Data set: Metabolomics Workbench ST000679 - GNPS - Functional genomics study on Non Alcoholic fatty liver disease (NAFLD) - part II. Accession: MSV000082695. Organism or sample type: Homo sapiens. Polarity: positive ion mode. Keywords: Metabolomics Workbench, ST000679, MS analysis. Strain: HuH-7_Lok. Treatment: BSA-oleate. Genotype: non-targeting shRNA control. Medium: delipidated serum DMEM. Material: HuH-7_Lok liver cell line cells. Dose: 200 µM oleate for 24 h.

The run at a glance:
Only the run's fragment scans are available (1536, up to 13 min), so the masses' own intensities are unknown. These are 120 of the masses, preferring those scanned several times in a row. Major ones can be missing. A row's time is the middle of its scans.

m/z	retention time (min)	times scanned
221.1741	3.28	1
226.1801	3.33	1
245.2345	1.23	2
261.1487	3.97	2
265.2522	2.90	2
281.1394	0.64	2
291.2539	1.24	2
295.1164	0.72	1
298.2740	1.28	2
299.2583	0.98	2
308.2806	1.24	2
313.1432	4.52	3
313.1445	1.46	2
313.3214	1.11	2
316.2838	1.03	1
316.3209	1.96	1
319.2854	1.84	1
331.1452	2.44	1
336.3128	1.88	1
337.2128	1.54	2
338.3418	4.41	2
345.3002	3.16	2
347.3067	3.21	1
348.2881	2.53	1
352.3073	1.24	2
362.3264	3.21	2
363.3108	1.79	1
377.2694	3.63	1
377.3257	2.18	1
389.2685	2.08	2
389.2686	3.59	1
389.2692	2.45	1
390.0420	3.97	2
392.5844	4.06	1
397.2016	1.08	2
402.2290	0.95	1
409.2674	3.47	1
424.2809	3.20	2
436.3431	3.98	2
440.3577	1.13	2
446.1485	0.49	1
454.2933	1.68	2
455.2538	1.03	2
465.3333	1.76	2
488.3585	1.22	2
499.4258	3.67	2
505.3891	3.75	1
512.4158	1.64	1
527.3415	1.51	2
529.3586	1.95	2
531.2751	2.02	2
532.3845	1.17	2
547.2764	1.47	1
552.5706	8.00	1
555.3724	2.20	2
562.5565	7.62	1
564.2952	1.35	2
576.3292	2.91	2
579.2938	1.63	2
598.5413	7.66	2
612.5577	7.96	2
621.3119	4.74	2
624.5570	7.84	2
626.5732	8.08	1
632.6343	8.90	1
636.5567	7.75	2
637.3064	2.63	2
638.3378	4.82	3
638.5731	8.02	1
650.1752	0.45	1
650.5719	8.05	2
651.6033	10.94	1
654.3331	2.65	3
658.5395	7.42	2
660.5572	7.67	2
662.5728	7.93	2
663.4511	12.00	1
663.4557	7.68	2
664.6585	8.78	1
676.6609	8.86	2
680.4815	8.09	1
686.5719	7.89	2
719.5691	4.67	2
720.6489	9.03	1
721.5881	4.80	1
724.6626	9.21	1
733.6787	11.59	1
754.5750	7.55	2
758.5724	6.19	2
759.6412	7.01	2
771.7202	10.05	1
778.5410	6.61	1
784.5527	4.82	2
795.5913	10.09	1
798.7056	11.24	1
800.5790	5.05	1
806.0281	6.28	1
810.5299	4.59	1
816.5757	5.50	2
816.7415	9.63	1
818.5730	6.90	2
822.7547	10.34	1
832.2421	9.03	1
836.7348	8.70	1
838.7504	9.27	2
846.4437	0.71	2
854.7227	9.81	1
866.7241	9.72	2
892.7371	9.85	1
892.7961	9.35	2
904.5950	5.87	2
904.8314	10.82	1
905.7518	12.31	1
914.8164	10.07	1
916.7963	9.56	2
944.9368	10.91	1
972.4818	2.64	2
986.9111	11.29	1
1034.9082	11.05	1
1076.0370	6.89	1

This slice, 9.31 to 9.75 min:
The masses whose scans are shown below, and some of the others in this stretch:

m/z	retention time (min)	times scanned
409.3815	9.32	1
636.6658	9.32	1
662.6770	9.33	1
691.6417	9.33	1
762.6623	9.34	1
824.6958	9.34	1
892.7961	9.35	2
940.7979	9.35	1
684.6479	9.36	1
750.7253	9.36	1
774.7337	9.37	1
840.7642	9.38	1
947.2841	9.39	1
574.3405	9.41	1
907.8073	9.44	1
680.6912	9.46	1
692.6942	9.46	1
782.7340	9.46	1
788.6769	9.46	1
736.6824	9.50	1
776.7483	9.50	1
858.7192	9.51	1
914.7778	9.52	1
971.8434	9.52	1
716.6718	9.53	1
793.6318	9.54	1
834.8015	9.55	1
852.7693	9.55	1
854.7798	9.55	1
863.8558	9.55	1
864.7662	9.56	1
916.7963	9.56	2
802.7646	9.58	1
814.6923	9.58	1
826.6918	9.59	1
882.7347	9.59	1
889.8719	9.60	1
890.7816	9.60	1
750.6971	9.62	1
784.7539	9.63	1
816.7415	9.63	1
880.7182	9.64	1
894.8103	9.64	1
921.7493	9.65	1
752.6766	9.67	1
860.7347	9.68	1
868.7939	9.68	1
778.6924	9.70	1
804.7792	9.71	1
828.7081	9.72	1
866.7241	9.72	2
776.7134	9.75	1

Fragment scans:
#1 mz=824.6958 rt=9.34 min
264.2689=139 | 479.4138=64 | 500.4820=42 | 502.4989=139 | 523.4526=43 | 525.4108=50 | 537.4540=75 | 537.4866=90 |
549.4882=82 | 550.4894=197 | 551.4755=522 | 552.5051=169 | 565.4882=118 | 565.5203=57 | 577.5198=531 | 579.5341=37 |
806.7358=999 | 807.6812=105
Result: Ion formula probably C49H94NO8+. The call may need more than this one scan.

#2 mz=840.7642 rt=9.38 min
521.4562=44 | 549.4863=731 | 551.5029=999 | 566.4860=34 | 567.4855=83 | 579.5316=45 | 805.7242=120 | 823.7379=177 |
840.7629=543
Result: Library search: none. No confident formula. Neutral losses: NH3 to 823.7379, H2O + NH3 to 805.7242.

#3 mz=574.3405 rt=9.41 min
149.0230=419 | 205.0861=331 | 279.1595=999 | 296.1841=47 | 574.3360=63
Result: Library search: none. Ranked ion formulas (unconfirmed): C32H48NO8+ 0.10.

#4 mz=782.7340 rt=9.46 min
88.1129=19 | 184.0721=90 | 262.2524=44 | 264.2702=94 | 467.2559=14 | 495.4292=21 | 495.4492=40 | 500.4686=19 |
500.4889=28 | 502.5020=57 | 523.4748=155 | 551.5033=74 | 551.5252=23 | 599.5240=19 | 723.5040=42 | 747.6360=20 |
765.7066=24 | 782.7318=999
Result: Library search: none. No confident formula. Neutral losses: NH3 to 765.7066. By mass alone: 88.1129 C5H14N+.

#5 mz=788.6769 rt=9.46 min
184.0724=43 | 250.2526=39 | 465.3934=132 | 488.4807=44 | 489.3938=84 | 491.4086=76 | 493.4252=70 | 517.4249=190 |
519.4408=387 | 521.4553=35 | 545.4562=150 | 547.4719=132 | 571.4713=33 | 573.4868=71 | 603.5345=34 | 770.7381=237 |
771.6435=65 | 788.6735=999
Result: Level 3: TG 46:4 | C49H86O6 | [M+NH4]+.
Fragment ions: 250.2526 = C17H32N+; 465.3934 = C29H53O4+; 488.4807 = C33H62NO+; 489.3938 = C31H53O4+; 491.4086 = C31H55O4+; 493.4252 = C31H57O4+; 517.4249 = C33H57O4+; 519.4408 = C33H59O4+; 521.4553 = C33H61O4+; 545.4562 = C35H61O4+; 547.4719 = C35H63O4+; 571.4713 = C37H63O4+; 573.4868 = C37H65O4+; 603.5345 = C39H71O4+; 788.6735 = precursor

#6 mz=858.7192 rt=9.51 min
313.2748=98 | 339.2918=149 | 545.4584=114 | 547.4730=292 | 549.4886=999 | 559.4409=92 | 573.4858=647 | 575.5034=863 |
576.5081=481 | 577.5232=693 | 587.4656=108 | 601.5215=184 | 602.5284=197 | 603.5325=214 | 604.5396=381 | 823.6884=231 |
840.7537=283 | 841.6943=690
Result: Ion formula probably C53H96NO7+. Estimated probability 0.70. Likely class: Glycerolipids.
Fragment ions: 313.2748 = C19H37O3+; 545.4584 = C35H61O4+; 547.4730 = C35H63O4+; 549.4886 = C35H65O4+; 573.4858 = C37H65O4+; 575.5034 = C37H67O4+; 576.5081 = C37H68O4+•; 587.4656 = C37H63O5+; 601.5215 = C39H69O4+; 602.5284 = C39H70O4+•; 603.5325 = C39H71O4+; 604.5396 = C39H72O4+•; 841.6943 = C53H93O7+ (loss of NH3)

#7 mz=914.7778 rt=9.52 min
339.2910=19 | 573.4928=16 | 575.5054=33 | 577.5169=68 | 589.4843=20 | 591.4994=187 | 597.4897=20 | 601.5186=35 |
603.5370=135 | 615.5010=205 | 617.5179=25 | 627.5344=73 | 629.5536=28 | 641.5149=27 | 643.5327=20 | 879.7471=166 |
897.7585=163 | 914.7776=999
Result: Ion formula probably C57H104NO7+.
Fragment ions: 339.2910 = C21H39O3+; 575.5054 = C37H67O4+; 577.5169 = C37H69O4+; 589.4843 = C37H65O5+; 591.4994 = C37H67O5+; 597.4897 = C39H65O4+; 601.5186 = C39H69O4+; 603.5370 = C39H71O4+; 615.5010 = C39H67O5+; 617.5179 = C39H69O5+; 627.5344 = C41H71O4+; 629.5536 = C41H73O4+; 641.5149 = C41H69O5+; 643.5327 = C41H71O5+; 879.7471 = C57H99O6+ (loss of H2O + NH3); 897.7585 = C57H101O7+ (loss of NH3); 914.7776 = precursor

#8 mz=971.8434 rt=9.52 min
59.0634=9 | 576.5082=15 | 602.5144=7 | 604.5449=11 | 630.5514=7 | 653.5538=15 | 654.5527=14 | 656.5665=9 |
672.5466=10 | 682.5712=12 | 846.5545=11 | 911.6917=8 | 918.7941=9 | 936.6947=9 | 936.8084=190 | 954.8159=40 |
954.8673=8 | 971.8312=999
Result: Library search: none. No confident formula. Neutral losses: NH3 to 954.8159, H2O + NH3 to 936.8084.

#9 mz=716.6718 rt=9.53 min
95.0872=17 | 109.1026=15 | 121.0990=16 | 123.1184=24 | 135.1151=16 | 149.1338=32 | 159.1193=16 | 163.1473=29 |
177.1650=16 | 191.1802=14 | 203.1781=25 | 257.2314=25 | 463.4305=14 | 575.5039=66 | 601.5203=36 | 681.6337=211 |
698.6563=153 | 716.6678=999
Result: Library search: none. Ranked ion formulas (unconfirmed): C50H86NO+ 0.70. If C50H86NO+: assigned product ions: 698.6563 C50H84N+, 681.6337 C50H81+, 463.4305 C34H55+, 191.1802 C14H23+, 177.1650 C13H21+, 163.1473 C12H19+. Neutral losses: H2O + NH3 to 681.6337.

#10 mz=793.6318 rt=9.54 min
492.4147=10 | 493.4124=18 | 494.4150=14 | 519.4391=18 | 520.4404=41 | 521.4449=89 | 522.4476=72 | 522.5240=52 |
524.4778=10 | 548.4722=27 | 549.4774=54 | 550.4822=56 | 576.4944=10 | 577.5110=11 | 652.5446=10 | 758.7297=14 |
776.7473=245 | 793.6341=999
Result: Appears at about the same time as scan 5, and the two masses fit one molecule, C49H86O6, as [M+NH4]+ there and [M+Na]+ here. So this ion is probably C49H86NaO6+.

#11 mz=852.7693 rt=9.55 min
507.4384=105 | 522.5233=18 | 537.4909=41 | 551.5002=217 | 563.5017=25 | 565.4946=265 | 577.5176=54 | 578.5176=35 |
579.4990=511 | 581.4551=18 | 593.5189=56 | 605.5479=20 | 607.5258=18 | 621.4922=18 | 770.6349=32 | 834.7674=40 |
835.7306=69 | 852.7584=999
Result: Ion formula probably C52H102NO7+.
Fragment ions: 507.4384 = C32H59O4+; 537.4909 = C34H65O4+; 551.5002 = C35H67O4+; 563.5017 = C36H67O4+; 577.5176 = C37H69O4+; 578.5176 = C36H68NO4+; 579.4990 = C36H67O5+; 852.7584 = precursor

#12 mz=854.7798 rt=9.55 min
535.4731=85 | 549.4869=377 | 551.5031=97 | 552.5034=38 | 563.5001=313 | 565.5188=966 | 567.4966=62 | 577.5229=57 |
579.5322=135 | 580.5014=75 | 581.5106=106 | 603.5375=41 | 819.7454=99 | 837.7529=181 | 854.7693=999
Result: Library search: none. No confident formula. Neutral losses: NH3 to 837.7529, H2O + NH3 to 819.7454.

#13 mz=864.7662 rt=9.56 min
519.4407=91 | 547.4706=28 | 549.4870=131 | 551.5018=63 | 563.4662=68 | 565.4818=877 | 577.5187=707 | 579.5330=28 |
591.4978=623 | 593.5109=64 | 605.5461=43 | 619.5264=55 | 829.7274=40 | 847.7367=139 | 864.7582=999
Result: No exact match. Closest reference: TG 50:2 ([M+NH4]+ 848.7702), shifted by +15.9949 (+O). (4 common, 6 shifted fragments) Ion C53H102NO7+, neutral C53H98O7. Treat the relationship as a lead only.
Fragment ions: 547.4706 = C35H63O4+; 549.4870 = C35H65O4+; 551.5018 = C35H67O4+; 563.4662 = C35H63O5+; 565.4818 = C35H65O5+; 591.4978 = C37H67O5+; 619.5264 = C39H71O5+; 864.7582 = precursor

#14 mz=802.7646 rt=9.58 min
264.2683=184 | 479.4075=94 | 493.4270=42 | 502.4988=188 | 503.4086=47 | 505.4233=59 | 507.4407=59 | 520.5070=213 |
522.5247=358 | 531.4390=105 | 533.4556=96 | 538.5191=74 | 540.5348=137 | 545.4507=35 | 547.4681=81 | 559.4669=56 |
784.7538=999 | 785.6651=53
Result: Ion C52H100NO4+, likely [M+H]+ of C52H99NO4; structure open. Estimated probability 0.78.
Ranked candidates for C52H99NO4 [M+H]+: CCCCCCCCC=CCCCCCCCC(=O)OCC(NC(=O)CCCCCCCCCCCCCCC)C(O)C=CCCCCCCCCCCCCC 37%; CCCCCCCCC=CCCCCCCCC(=O)NC(COC(=O)CCCCCCCCCCCCCCC)C(O)C=CCCCCCCCCCCCCC 6%; not listed 57%
Fragment ions: 264.2683 = C18H34N+; 479.4075 = C30H55O4+; 493.4270 = C31H57O4+; 502.4988 = C34H64NO+; 505.4233 = C32H57O4+; 507.4407 = C32H59O4+; 520.5070 = C34H66NO2+; 522.5247 = C34H68NO2+; 533.4556 = C34H61O4+; 538.5191 = C34H68NO3+; 540.5348 = C34H70NO3+; 784.7538 = C52H98NO3+ (loss of H2O)

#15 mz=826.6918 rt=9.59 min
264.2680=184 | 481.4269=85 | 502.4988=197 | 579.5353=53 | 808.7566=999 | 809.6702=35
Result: Ion formula probably C52H92NO6+.

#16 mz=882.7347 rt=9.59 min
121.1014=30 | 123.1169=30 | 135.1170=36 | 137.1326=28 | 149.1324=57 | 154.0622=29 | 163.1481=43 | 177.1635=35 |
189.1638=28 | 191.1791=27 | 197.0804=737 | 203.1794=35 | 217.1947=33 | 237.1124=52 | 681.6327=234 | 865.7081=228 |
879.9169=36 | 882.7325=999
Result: Ion C59H96NO4+, likely [M+NH4]+ of C59H92O4; structure open. Estimated probability 0.88.
Ranked candidates for C59H92O4 [M+NH4]+: Ubiquinol, COc1c(O)c(C)c(CC=C(C)CCC=C(C)CCC=C(C)CCC=C(C)CCC=C(C)CCC=C(C)CCC=C(C)CCC=C(C)CCC=C(C)CCC=C(C)C)c(O)c1OC 45%; COc1c(O)c(C)c2c(c1OC)OC(C)(CCC=C(C)CCC=C(C)CCC=C(C)CCC=C(C)CCC=C(C)CCC=C(C)CCC=C(C)CCC=C(C)CCC=C(C)C)CC2 12%; not listed 43%
Fragment ions: 121.1014 = C9H13+; 123.1169 = C9H15+; 135.1170 = C10H15+; 149.1324 = C11H17+; 163.1481 = C12H19+; 177.1635 = C13H21+; 197.0804 = C10H13O4+; 203.1794 = C15H23+; 217.1947 = C16H25+; 237.1124 = C13H17O4+; 681.6327 = C50H81+; 865.7081 = C59H93O4+ (loss of NH3); 882.7325 = precursor

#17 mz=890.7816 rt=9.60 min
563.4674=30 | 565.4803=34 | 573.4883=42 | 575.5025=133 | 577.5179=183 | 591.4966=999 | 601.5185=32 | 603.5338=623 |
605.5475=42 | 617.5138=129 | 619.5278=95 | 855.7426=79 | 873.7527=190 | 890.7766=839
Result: Ion formula probably C55H104NO7+.
Fragment ions: 573.4883 = C37H65O4+; 575.5025 = C37H67O4+; 577.5179 = C37H69O4+; 591.4966 = C37H67O5+; 603.5338 = C39H71O4+; 605.5475 = C39H73O4+; 617.5138 = C39H69O5+; 619.5278 = C39H71O5+; 855.7426 = C55H99O6+ (loss of H2O + NH3); 873.7527 = C55H101O7+ (loss of NH3); 890.7766 = precursor

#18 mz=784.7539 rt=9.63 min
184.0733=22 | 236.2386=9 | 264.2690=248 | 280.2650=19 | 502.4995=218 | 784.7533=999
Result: Comes out with scan 14, and the two masses fit one molecule, C52H99NO4, as [M+H]+ there and [M+H-H2O]+ here. That would make the ion C52H98NO3+.
Fragment ions: 264.2690 = C18H34N+; 280.2650 = C18H34NO+; 502.4995 = C34H64NO+; 784.7533 = precursor

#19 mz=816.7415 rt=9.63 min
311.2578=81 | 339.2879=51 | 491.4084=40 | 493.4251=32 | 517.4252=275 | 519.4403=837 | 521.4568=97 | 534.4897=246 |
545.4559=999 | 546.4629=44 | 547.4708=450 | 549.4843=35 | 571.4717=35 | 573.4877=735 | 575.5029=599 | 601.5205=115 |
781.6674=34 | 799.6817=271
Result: Ion formula probably C52H98NO5+. Estimated probability 0.56.
Fragment ions: 311.2578 = C19H35O3+; 339.2879 = C21H39O3+; 491.4084 = C31H55O4+; 517.4252 = C33H57O4+; 519.4403 = C33H59O4+; 521.4568 = C33H61O4+; 534.4897 = C34H64NO3+; 545.4559 = C35H61O4+; 547.4708 = C35H63O4+; 573.4877 = C37H65O4+; 575.5029 = C37H67O4+; 601.5205 = C39H69O4+

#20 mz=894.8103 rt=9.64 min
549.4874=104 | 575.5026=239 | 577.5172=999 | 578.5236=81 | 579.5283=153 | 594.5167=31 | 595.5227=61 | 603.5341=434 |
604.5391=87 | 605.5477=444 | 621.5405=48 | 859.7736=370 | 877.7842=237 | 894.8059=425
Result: Ion formula probably C55H108NO7+.
Fragment ions: 549.4874 = C35H65O4+; 577.5172 = C37H69O4+; 605.5477 = C39H73O4+; 859.7736 = C55H103O6+ (loss of H2O + NH3); 877.7842 = C55H105O7+ (loss of NH3); 894.8059 = precursor

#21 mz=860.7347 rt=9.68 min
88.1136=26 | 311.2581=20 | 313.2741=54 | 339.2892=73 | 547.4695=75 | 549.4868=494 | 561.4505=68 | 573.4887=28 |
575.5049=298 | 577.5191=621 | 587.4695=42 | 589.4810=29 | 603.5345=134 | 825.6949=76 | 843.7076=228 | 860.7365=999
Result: Ion formula probably C53H98NO7+.
Fragment ions: 313.2741 = C19H37O3+; 339.2892 = C21H39O3+; 547.4695 = C35H63O4+; 549.4868 = C35H65O4+; 561.4505 = C35H61O5+; 573.4887 = C37H65O4+; 575.5049 = C37H67O4+; 577.5191 = C37H69O4+; 587.4695 = C37H63O5+; 589.4810 = C37H65O5+; 603.5345 = C39H71O4+; 825.6949 = C53H93O6+ (loss of H2O + NH3); 843.7076 = C53H95O7+ (loss of NH3); 860.7365 = precursor

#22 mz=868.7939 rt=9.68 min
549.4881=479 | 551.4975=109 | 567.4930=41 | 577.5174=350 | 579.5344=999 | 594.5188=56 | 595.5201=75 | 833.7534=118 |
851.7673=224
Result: Ion formula probably C53H106NO7+.
Fragment ions: 579.5344 = C37H71O4+; 851.7673 = C53H103O7+ (loss of NH3)

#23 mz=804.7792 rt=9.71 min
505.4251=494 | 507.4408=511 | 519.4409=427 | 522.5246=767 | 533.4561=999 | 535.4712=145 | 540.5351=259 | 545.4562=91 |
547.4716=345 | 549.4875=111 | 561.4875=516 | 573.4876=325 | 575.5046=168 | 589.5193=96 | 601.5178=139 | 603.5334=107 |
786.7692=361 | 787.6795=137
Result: Ion formula probably C52H102NO4+.

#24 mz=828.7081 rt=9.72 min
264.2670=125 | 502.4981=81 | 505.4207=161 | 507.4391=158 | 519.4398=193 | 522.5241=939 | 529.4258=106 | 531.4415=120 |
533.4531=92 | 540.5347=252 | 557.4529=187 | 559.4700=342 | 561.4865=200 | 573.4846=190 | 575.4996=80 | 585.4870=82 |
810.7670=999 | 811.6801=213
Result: Ion formula C52H94NO6+; adduct and structure open. Estimated probability 0.98. Likely class: Glycerolipids.
Fragment ions: 264.2670 = C18H34N+; 502.4981 = C34H64NO+; 507.4391 = C32H59O4+; 519.4398 = C33H59O4+; 522.5241 = C34H68NO2+; 529.4258 = C34H57O4+; 531.4415 = C34H59O4+; 533.4531 = C34H61O4+; 540.5347 = C34H70NO3+; 559.4700 = C36H63O4+; 561.4865 = C36H65O4+; 573.4846 = C37H65O4+; 585.4870 = C38H65O4+; 811.6801 = C52H91O6+ (loss of NH3)

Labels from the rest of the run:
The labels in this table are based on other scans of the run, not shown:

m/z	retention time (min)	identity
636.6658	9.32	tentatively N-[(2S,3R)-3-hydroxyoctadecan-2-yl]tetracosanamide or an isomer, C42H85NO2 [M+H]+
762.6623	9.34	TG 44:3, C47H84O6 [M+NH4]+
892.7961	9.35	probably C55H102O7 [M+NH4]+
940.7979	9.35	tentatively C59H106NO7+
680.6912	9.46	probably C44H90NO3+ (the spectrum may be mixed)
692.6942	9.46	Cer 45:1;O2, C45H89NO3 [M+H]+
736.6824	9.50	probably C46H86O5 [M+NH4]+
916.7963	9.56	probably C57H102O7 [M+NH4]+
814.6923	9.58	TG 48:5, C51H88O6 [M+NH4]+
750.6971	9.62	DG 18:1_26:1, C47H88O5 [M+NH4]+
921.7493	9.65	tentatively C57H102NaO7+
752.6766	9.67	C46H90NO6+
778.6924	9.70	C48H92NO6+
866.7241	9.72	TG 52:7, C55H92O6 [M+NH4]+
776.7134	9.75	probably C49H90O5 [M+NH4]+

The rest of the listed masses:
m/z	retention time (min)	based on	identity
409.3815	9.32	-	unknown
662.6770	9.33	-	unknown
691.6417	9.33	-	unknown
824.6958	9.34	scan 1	tentatively C49H94NO8+
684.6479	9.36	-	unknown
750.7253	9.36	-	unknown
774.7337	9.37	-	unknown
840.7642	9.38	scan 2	unknown
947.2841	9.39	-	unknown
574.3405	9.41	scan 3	unknown
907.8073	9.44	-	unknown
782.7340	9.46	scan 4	unknown
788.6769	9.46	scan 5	TG 46:4, C49H86O6 [M+NH4]+
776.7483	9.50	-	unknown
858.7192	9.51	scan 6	tentatively C53H96NO7+
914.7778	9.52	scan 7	tentatively C57H104NO7+
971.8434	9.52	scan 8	unknown
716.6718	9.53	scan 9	unknown
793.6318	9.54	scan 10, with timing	probably [M+Na]+ of the molecule that gives 788.6769 (TG 46:4)
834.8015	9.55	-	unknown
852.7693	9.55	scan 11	tentatively C52H102NO7+
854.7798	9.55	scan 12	unknown
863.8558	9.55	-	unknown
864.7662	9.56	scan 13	probably C53H98O7 [M+NH4]+
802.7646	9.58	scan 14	probably C52H99NO4 [M+H]+
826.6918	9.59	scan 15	tentatively C52H92NO6+
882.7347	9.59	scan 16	probably C59H92O4 [M+NH4]+
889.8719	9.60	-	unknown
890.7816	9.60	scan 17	tentatively C55H104NO7+
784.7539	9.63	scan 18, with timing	probably [M+H-H2O]+ of the molecule that gives 802.7646 (C52H99NO4)
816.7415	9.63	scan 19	tentatively C52H98NO5+
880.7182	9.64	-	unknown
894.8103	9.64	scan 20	tentatively C55H108NO7+
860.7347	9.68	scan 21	tentatively C53H98NO7+
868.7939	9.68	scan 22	tentatively C53H106NO7+
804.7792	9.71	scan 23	tentatively C52H102NO4+
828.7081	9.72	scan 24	C52H94NO6+

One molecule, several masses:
- At 9.46 min, 2 masses probably come from one molecule, TG 46:4 (C49H86O6): 788.6769 [M+NH4]+ and 793.6318 [M+Na]+.
- At 9.58 min, 2 masses probably come from one molecule, C52H99NO4: 802.7646 [M+H]+ and 784.7539 [M+H-H2O]+.